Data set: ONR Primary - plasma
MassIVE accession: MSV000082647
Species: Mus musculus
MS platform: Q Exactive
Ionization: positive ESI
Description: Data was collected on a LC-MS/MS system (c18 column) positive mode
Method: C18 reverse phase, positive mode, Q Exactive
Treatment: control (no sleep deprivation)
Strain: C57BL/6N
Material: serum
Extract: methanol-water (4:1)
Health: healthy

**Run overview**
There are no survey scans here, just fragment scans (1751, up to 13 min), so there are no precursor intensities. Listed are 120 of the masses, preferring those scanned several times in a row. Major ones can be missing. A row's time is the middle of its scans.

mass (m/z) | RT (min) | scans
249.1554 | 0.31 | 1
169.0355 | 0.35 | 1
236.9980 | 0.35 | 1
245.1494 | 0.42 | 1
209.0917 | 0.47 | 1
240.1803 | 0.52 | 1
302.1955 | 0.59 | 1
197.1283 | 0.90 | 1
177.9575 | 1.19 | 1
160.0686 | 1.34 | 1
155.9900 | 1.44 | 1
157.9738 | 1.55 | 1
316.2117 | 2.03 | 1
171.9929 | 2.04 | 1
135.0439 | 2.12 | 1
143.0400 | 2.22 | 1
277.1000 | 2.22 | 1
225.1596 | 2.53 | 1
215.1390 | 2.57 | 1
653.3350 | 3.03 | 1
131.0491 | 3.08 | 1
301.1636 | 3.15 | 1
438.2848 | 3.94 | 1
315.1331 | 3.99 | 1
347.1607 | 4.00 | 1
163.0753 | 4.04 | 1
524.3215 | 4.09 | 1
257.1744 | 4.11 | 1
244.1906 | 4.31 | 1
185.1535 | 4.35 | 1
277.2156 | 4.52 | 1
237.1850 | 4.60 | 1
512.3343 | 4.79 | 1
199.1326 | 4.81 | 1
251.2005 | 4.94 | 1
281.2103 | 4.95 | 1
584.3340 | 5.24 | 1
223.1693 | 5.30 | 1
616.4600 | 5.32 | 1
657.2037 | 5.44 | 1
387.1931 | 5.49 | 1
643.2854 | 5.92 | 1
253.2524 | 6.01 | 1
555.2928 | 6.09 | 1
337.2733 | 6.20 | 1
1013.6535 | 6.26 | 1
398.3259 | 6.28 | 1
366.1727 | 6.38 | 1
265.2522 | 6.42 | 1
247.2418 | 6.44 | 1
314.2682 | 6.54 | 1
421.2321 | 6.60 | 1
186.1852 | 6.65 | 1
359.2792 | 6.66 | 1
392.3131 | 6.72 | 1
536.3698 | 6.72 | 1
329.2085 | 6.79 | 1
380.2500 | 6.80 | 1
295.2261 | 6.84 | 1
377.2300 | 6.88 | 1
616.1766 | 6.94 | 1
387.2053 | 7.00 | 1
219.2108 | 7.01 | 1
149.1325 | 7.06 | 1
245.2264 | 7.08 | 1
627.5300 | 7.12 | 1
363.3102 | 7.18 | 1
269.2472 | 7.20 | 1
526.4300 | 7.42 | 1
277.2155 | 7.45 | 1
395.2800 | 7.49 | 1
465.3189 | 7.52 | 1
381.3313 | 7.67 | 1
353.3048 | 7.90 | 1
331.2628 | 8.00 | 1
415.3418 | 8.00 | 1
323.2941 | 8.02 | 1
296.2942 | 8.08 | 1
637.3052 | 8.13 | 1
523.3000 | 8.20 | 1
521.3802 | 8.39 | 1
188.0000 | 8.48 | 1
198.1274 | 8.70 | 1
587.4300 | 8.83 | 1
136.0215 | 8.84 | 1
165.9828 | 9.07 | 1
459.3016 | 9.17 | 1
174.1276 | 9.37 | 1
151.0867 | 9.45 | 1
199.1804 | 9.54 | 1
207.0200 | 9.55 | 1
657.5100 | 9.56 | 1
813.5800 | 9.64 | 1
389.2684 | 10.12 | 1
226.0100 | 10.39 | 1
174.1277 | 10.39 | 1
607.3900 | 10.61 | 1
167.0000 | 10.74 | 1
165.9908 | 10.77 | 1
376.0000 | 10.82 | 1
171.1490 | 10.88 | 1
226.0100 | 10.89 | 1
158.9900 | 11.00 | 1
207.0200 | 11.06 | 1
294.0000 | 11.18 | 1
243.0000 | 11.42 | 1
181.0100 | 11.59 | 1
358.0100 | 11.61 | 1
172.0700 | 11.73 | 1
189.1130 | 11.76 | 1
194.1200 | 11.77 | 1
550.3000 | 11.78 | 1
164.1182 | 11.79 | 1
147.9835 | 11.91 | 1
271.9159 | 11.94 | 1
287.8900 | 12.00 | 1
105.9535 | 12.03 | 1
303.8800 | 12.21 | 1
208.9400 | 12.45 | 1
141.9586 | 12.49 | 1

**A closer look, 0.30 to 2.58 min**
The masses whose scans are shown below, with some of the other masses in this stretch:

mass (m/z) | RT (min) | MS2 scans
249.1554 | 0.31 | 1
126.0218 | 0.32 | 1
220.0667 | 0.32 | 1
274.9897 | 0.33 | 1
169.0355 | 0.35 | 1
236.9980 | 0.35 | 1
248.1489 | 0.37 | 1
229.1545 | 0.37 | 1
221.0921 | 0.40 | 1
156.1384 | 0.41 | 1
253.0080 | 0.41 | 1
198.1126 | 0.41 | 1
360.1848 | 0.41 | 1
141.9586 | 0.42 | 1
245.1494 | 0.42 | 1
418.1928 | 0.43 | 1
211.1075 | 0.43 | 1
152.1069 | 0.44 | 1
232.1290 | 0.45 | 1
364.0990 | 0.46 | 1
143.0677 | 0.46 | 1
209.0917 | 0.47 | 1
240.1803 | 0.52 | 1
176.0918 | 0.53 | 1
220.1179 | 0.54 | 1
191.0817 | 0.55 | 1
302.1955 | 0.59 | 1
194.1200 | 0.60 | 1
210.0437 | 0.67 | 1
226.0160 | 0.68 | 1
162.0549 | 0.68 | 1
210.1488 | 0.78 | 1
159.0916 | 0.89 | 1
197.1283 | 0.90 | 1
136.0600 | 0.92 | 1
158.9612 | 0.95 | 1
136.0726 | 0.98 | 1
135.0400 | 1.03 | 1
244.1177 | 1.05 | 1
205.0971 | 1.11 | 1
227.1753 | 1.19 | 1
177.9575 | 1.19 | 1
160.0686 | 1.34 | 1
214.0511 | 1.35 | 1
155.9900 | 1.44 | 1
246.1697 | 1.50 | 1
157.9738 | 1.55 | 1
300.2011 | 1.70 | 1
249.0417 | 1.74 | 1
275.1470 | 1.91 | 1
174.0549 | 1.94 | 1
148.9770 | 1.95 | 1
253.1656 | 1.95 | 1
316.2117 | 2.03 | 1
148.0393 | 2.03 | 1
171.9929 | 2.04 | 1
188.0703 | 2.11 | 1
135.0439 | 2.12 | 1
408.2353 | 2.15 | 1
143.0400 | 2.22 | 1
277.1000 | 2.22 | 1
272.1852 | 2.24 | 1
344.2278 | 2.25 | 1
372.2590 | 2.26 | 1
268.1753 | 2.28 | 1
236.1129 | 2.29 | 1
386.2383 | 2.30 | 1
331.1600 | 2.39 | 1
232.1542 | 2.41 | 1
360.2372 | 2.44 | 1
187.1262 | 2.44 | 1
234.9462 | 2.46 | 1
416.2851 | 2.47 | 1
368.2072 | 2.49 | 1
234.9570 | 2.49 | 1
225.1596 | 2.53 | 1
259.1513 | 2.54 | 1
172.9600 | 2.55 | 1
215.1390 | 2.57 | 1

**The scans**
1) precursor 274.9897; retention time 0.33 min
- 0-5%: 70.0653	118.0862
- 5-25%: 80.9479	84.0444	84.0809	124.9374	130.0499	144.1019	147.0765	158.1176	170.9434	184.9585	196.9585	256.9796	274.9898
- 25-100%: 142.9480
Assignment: Losses from the precursor: H2O to 256.9796, C5H8O4 to 142.9480.

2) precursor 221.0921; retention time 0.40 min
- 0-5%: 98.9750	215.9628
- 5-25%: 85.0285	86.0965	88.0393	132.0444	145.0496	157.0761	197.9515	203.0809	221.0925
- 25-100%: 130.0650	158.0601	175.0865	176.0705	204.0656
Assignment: Tentatively Oxindolylalanine, NC(CC1C(=O)Nc2ccccc21)C(=O)O (C11H12N2O3, [M+H]+).
Peaks: 85.0285 C4H5O2+ | 88.0393 C3H6NO2+ | 130.0650 C9H8N+ (loss of C2H5NO3) | 132.0444 C8H6NO+ (loss of C3H7NO2) | 157.0761 C10H9N2+ (loss of CH2O2 + H2O) | 158.0601 C10H8NO+ (loss of CH5NO2) | 175.0865 C10H11N2O+ (loss of CH2O2) | 176.0705 C10H10NO2+ (loss of CH3NO) | 203.0809 C11H11N2O2+ (loss of H2O) | 204.0656 C11H10NO3+ (loss of NH3) | 221.0925 C11H13N2O3+ (precursor)
Possible structures for C11H12N2O3 [M+H]+ (probability): 55% Oxindolylalanine, NC(CC1C(=O)Nc2ccccc21)C(=O)O | 45% other

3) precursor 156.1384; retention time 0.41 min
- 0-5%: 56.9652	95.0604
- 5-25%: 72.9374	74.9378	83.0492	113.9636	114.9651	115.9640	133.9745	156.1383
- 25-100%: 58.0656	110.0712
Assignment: Likely Triacetonamine, CC1(C)CC(=O)CC(C)(C)N1 (C9H17NO, [M+H]+).
Peaks: 58.0656 C3H8N+ (loss of C6H10O) | 83.0492 C5H7O+ (loss of C4H11N) | 156.1383 C9H18NO+ (precursor)
Possible structures for C9H17NO [M+H]+ (probability): 77% Triacetonamine, CC1(C)CC(=O)CC(C)(C)N1 | 23% other

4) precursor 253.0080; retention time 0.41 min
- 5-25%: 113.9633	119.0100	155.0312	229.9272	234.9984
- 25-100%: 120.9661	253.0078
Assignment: Composition C5H11NaO8P+; not identified further. A better scan would help confirm this. Much of the strong signal is not assigned to this ion.

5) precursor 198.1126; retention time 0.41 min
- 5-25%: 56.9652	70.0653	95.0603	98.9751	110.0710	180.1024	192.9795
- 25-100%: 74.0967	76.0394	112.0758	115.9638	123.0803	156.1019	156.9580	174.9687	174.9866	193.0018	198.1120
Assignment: Tentative composition C10H16NO3+.

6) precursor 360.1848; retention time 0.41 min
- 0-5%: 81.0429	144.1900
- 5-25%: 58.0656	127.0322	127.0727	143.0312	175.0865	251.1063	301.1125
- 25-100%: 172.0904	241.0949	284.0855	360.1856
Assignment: Losses from the precursor: C3H9N to 301.1125. Small ions: 58.0656 C3H8N+.

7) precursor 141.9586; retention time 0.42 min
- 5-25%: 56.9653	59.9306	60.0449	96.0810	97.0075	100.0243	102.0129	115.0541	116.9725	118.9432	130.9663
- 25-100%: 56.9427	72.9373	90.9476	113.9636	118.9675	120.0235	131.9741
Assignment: Reads as inorganic or metal-containing ion.

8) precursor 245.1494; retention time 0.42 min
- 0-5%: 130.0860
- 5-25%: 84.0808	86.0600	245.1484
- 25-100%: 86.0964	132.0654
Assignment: Tentatively CC(C)CC(N)C(=O)N1CC(O)CC1C(=O)O or a related isomer (C11H20N2O4, [M+H]+).
Peaks: 84.0808 C5H10N+ | 86.0600 C4H8NO+ | 86.0964 C5H12N+ | 130.0860 C6H12NO2+ | 132.0654 C5H10NO3+ | 245.1484 C11H21N2O4+ (precursor)

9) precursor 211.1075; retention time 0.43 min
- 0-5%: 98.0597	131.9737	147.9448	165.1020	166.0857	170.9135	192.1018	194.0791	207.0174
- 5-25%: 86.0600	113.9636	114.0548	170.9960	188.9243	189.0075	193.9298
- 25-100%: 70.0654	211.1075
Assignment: Tentative composition C10H15N2O3+.

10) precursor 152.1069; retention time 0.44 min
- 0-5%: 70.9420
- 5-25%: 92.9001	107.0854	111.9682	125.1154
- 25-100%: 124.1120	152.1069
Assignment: Likely formula C9H13NO ([M+H]+, ion C9H14NO+).
Peaks: 107.0854 C8H11+ (loss of CH3NO) | 124.1120 C8H14N+ (loss of CO) | 152.1069 C9H14NO+ (precursor)

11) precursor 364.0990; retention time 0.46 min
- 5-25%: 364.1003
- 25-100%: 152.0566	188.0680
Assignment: Losses from the precursor: C6H8O6 to 188.0680. Tentative formulas, best first: C13H22N3O5S2+, score 0.32.

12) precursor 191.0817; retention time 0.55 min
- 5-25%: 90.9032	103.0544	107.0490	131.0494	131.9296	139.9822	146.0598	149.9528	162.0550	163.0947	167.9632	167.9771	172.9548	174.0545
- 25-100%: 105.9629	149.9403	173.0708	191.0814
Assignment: Composition C10H11N2O2+; not identified further. A better scan would help confirm this.

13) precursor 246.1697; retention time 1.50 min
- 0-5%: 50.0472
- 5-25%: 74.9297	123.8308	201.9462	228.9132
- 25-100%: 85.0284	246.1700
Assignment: Tentative composition C12H24NO4+.
Peaks: 85.0284 C4H5O2+ | 246.1700 C12H24NO4+ (precursor)

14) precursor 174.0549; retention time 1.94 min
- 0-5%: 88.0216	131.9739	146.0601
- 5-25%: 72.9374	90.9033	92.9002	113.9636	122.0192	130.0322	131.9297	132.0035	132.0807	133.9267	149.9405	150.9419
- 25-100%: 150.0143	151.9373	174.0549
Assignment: Tentative composition C10H8NO2+. The call may need more than this one scan. Much of the strong signal is not assigned to this ion.

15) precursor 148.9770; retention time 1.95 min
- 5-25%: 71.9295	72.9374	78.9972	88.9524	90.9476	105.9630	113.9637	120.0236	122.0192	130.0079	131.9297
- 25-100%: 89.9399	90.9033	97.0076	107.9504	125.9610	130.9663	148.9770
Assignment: Reads as inorganic or metal-containing ion.

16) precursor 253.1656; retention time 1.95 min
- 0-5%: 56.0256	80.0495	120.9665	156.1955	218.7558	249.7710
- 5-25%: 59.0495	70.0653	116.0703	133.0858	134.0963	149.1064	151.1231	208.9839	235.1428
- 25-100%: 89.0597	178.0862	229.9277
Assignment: Tentative composition C11H25O6+. A better scan would help confirm this.

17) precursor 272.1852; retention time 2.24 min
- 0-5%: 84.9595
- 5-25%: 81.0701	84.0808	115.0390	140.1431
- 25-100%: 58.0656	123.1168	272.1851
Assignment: Likely formula C14H25NO4 ([M+H]+, ion C14H26NO4+). Class: Fatty Acyls.
Peaks: 58.0656 C3H8N+ | 81.0701 C6H9+ | 84.0808 C5H10N+ | 115.0390 C5H7O3+ | 123.1168 C9H15+ | 140.1431 C9H18N+ | 272.1851 C14H26NO4+ (precursor)
Possible structures for C14H25NO4 [M+H]+ (probability): 25% COC(=O)CCC(=O)OC1CC(C)(C)NC(C)(C)C1 | 23% CC1(C)CC(OC(=O)CCCC(=O)O)CC(C)(C)N1 | 4% CC(CC(=O)OC1CC(C)(C)NC(C)(C)C1)C(=O)O | 48% other

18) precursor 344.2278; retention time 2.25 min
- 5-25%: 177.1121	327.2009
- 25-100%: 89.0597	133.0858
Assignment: heptaethylene glycol, OCCOCCOCCOCCOCCOCCOCCO; C14H30O8, [M+NH4]+. No standard was run. Class: Organooxygen compounds.
Peaks: 89.0597 C4H9O2+ from *CCOCCO | 133.0858 C6H13O3+ from *CCOCCOCCO | 177.1121 C8H17O4+ from *CCOCCOCCOCCO | 327.2009 C14H31O8+ (loss of NH3)
Possible structures for C14H30O8 [M+NH4]+ (probability): 96% heptaethylene glycol, OCCOCCOCCOCCOCCOCCOCCO | 4% other

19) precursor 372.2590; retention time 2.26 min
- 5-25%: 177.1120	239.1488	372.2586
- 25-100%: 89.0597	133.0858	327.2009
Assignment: Likely formula C16H34O8 ([M+NH4]+, ion C16H38NO8+). Class: Organooxygen compounds.
Peaks: 89.0597 C4H9O2+ | 133.0858 C6H13O3+ | 177.1120 C8H17O4+ | 239.1488 C10H23O6+ | 327.2009 C14H31O8+ (loss of C2H7N) | 372.2586 C16H38NO8+ (precursor)
Possible structures for C16H34O8 [M+NH4]+ (probability): 20% CCOCCOCCOCCOCCOCCOCCOCCO | 80% other

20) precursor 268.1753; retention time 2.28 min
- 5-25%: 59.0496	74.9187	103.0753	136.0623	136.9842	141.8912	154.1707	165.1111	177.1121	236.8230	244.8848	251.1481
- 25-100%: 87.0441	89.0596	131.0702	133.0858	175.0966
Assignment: Likely formula C11H22O6 ([M+NH4]+, ion C11H26NO6+).
Peaks: 59.0496 C3H7O+ | 87.0441 C4H7O2+ | 89.0596 C4H9O2+ | 103.0753 C5H11O2+ | 131.0702 C6H11O3+ | 133.0858 C6H13O3+ | 175.0966 C8H15O4+ | 177.1121 C8H17O4+ (loss of C3H9NO2) | 251.1481 C11H23O6+ (loss of NH3)
Possible structures for C11H22O6 [M+NH4]+ (probability): 22% COCCOCCOCCOCCOCC=O | 14% methyl 3-[2-[2-(2-methoxyethoxy)ethoxy]ethoxy]propanoate, COCCOCCOCCOCCC(=O)OC | 64% other

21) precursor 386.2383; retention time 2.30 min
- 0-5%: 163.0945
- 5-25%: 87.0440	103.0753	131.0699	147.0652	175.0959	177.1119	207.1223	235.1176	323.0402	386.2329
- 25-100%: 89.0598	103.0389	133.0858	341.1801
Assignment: Likely formula C16H32O9 ([M+NH4]+, ion C16H36NO9+).
Peaks: 87.0440 C4H7O2+ | 89.0598 C4H9O2+ | 103.0389 C4H7O3+ | 103.0753 C5H11O2+ | 131.0699 C6H11O3+ | 133.0858 C6H13O3+ | 147.0652 C6H11O4+ | 175.0959 C8H15O4+ | 177.1119 C8H17O4+ | 207.1223 C9H19O5+ | 341.1801 C14H29O9+ (loss of C2H7N)
Possible structures for C16H32O9 [M+NH4]+ (probability): 14% CCOC(=O)COCCOCCOCCOCCOCCOCCO | 86% other

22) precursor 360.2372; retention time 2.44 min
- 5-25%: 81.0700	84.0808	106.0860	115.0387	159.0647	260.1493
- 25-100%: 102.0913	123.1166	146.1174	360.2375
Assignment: Likely formula C18H33NO6 ([M+H]+, ion C18H34NO6+).
Peaks: 81.0700 C6H9+ | 84.0808 C5H10N+ | 102.0913 C5H12NO+ | 106.0860 C4H12NO2+ | 115.0387 C5H7O3+ | 123.1166 C9H15+ | 146.1174 C7H16NO2+ | 159.0647 C7H11O4+ | 260.1493 C12H22NO5+ | 360.2375 C18H34NO6+ (precursor)
Possible structures for C18H33NO6 [M+H]+ (probability): 4% COC(=O)CCC(=O)OC1CC(C)(C)N(OCC(C)(C)O)C(C)(C)C1 | 3% CC(C)(O)CON1C(C)(C)CC(OC(=O)CCCC(=O)O)CC1(C)C | 3% CC1(C)CC(O)CC(C)(C)N1CCOCCOC(=O)CCCC(=O)O (in silico) | 90% other

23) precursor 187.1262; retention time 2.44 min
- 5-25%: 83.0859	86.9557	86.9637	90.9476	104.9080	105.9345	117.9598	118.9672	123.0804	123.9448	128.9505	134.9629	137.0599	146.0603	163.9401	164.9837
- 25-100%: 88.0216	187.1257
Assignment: Likely formula C9H18N2S ([M+H]+, ion C9H19N2S+). A better scan would help confirm this.
Peaks: 83.0859 C6H11+ | 88.0216 C3H6NS+ (loss of C6H13N) | 187.1257 C9H19N2S+ (precursor)
Possible structures for C9H18N2S [M+H]+ (probability): 44% 3-cyclohexyl-1,1-dimethylthiourea, CN(C)C(=S)NC1CCCCC1 | 56% other

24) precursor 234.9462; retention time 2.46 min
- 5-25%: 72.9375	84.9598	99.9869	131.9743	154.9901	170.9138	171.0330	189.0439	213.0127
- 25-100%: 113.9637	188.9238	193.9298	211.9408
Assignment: Reads as inorganic or metal-containing ion.

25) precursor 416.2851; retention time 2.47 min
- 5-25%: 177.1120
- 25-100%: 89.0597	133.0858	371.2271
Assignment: Likely formula C18H38O9 ([M+NH4]+, ion C18H42NO9+). Class: Organooxygen compounds.
Peaks: 89.0597 C4H9O2+ | 133.0858 C6H13O3+ | 177.1120 C8H17O4+ | 371.2271 C16H35O9+ (loss of C2H7N)
Possible structures for C18H38O9 [M+NH4]+ (probability): 41% 3,6,9,12,15,18,21,24-octaoxahexacosan-1-ol, CCOCCOCCOCCOCCOCCOCCOCCOCCO | 59% other

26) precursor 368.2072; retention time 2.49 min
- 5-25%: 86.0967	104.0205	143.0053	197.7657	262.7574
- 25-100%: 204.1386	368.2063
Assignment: Small ions: 86.0967 C5H12N+. Tentative formulas, best first: C19H30NO6+, score 0.22.

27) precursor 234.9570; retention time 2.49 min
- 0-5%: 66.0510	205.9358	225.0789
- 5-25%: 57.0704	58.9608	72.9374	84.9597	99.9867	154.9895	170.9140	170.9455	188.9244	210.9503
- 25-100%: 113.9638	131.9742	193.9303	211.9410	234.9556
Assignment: Reads as inorganic or metal-containing ion.

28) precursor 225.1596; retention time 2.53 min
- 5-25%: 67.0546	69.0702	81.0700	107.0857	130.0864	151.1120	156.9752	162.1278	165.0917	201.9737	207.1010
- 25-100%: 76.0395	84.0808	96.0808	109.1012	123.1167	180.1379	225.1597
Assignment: Tentative composition C12H21N2O2+.
Peaks: 67.0546 C5H7+ | 69.0702 C5H9+ | 76.0395 C2H6NO2+ | 81.0700 C6H9+ | 84.0808 C5H10N+ | 96.0808 C6H10N+ | 107.0857 C8H11+ | 109.1012 C8H13+ | 123.1167 C9H15+ | 130.0864 C6H12NO2+ (loss of C6H9N) | 151.1120 C10H15O+ (loss of C2H6N2O) | 162.1278 C11H16N+ (loss of CH5NO2) | 165.0917 C10H13O2+ (loss of C2H8N2) | 180.1379 C11H18NO+ (loss of CH3NO) | 225.1597 C12H21N2O2+ (precursor)

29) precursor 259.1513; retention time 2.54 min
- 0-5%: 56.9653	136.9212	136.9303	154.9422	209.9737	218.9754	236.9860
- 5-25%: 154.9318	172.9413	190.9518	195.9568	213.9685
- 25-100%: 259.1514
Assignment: Reads as inorganic or metal-containing ion.

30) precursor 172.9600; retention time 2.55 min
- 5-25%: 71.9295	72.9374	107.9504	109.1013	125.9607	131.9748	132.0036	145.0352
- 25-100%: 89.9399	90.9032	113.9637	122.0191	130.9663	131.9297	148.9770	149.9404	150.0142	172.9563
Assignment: Reads as inorganic or metal-containing ion.

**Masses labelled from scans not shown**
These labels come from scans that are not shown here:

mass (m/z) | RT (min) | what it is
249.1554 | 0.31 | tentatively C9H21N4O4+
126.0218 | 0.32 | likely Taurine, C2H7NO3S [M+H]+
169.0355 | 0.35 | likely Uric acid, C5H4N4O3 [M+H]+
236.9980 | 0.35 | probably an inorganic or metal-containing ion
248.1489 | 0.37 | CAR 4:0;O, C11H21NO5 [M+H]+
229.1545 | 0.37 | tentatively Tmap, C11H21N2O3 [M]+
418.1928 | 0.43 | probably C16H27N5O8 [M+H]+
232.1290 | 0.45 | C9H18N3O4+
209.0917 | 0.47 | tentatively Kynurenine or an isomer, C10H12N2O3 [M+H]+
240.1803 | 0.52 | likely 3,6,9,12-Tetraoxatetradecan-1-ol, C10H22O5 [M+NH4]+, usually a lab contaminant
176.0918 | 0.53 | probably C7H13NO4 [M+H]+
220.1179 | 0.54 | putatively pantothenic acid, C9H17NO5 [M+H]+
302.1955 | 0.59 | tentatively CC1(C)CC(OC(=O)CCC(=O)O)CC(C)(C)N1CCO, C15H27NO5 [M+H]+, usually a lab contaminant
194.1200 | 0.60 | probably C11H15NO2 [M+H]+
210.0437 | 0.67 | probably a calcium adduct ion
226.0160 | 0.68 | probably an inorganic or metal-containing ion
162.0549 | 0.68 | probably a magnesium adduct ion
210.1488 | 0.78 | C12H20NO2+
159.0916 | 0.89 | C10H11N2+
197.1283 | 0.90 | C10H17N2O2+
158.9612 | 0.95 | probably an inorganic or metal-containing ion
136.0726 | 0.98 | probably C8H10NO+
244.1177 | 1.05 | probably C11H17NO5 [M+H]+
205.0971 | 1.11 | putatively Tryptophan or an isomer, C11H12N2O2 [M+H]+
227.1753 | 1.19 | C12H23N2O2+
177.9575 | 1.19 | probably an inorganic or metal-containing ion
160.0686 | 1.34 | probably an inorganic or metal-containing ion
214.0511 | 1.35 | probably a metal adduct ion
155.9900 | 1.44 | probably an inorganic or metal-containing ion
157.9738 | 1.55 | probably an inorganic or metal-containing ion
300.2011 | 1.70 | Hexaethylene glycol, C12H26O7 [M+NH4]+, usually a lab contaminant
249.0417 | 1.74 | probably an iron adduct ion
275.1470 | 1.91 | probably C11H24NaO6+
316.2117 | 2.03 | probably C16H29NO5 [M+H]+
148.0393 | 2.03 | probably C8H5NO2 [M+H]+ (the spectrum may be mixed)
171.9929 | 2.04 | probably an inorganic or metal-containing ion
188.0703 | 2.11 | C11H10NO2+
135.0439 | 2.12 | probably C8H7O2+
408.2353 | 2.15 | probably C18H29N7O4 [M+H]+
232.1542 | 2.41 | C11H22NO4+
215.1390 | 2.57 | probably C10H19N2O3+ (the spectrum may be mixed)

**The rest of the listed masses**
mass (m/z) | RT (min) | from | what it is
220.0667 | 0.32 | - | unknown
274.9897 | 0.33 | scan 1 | unknown
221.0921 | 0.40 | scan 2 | tentatively Oxindolylalanine, C11H12N2O3 [M+H]+
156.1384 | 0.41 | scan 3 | likely Triacetonamine, C9H17NO [M+H]+, usually a lab contaminant
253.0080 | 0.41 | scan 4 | probably C5H11NaO8P+ (the spectrum may be mixed)
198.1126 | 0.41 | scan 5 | tentatively C10H16NO3+
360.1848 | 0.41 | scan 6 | unknown
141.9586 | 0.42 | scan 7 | probably an inorganic or metal-containing ion
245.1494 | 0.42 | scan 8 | tentatively CC(C)CC(N)C(=O)N1CC(O)CC1C(=O)O or an isomer, C11H20N2O4 [M+H]+
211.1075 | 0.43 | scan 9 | tentatively C10H15N2O3+
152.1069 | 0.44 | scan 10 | probably C9H13NO [M+H]+
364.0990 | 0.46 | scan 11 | unknown
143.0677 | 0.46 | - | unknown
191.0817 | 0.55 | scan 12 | probably C10H11N2O2+
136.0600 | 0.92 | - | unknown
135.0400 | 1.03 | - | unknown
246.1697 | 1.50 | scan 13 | tentatively C12H24NO4+
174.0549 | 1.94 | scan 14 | tentatively C10H8NO2+ (the spectrum may be mixed)
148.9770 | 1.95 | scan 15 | probably an inorganic or metal-containing ion
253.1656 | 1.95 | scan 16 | tentatively C11H25O6+
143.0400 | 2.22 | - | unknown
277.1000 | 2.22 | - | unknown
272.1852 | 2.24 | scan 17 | probably C14H25NO4 [M+H]+
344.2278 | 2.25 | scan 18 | heptaethylene glycol, C14H30O8 [M+NH4]+, usually a lab contaminant
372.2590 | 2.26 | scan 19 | probably C16H34O8 [M+NH4]+
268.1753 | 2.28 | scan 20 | probably C11H22O6 [M+NH4]+
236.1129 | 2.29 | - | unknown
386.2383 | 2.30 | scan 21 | probably C16H32O9 [M+NH4]+
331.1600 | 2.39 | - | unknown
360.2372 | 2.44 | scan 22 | probably C18H33NO6 [M+H]+
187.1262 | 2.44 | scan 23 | probably C9H18N2S [M+H]+
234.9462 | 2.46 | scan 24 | probably an inorganic or metal-containing ion
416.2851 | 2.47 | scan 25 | probably C18H38O9 [M+NH4]+
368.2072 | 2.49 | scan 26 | unknown
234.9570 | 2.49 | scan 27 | probably an inorganic or metal-containing ion
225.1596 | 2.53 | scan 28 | tentatively C12H21N2O2+
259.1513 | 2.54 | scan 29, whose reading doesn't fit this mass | unknown
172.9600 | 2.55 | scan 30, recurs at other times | probably an inorganic or metal-containing ion (perhaps background, or a peak's tail)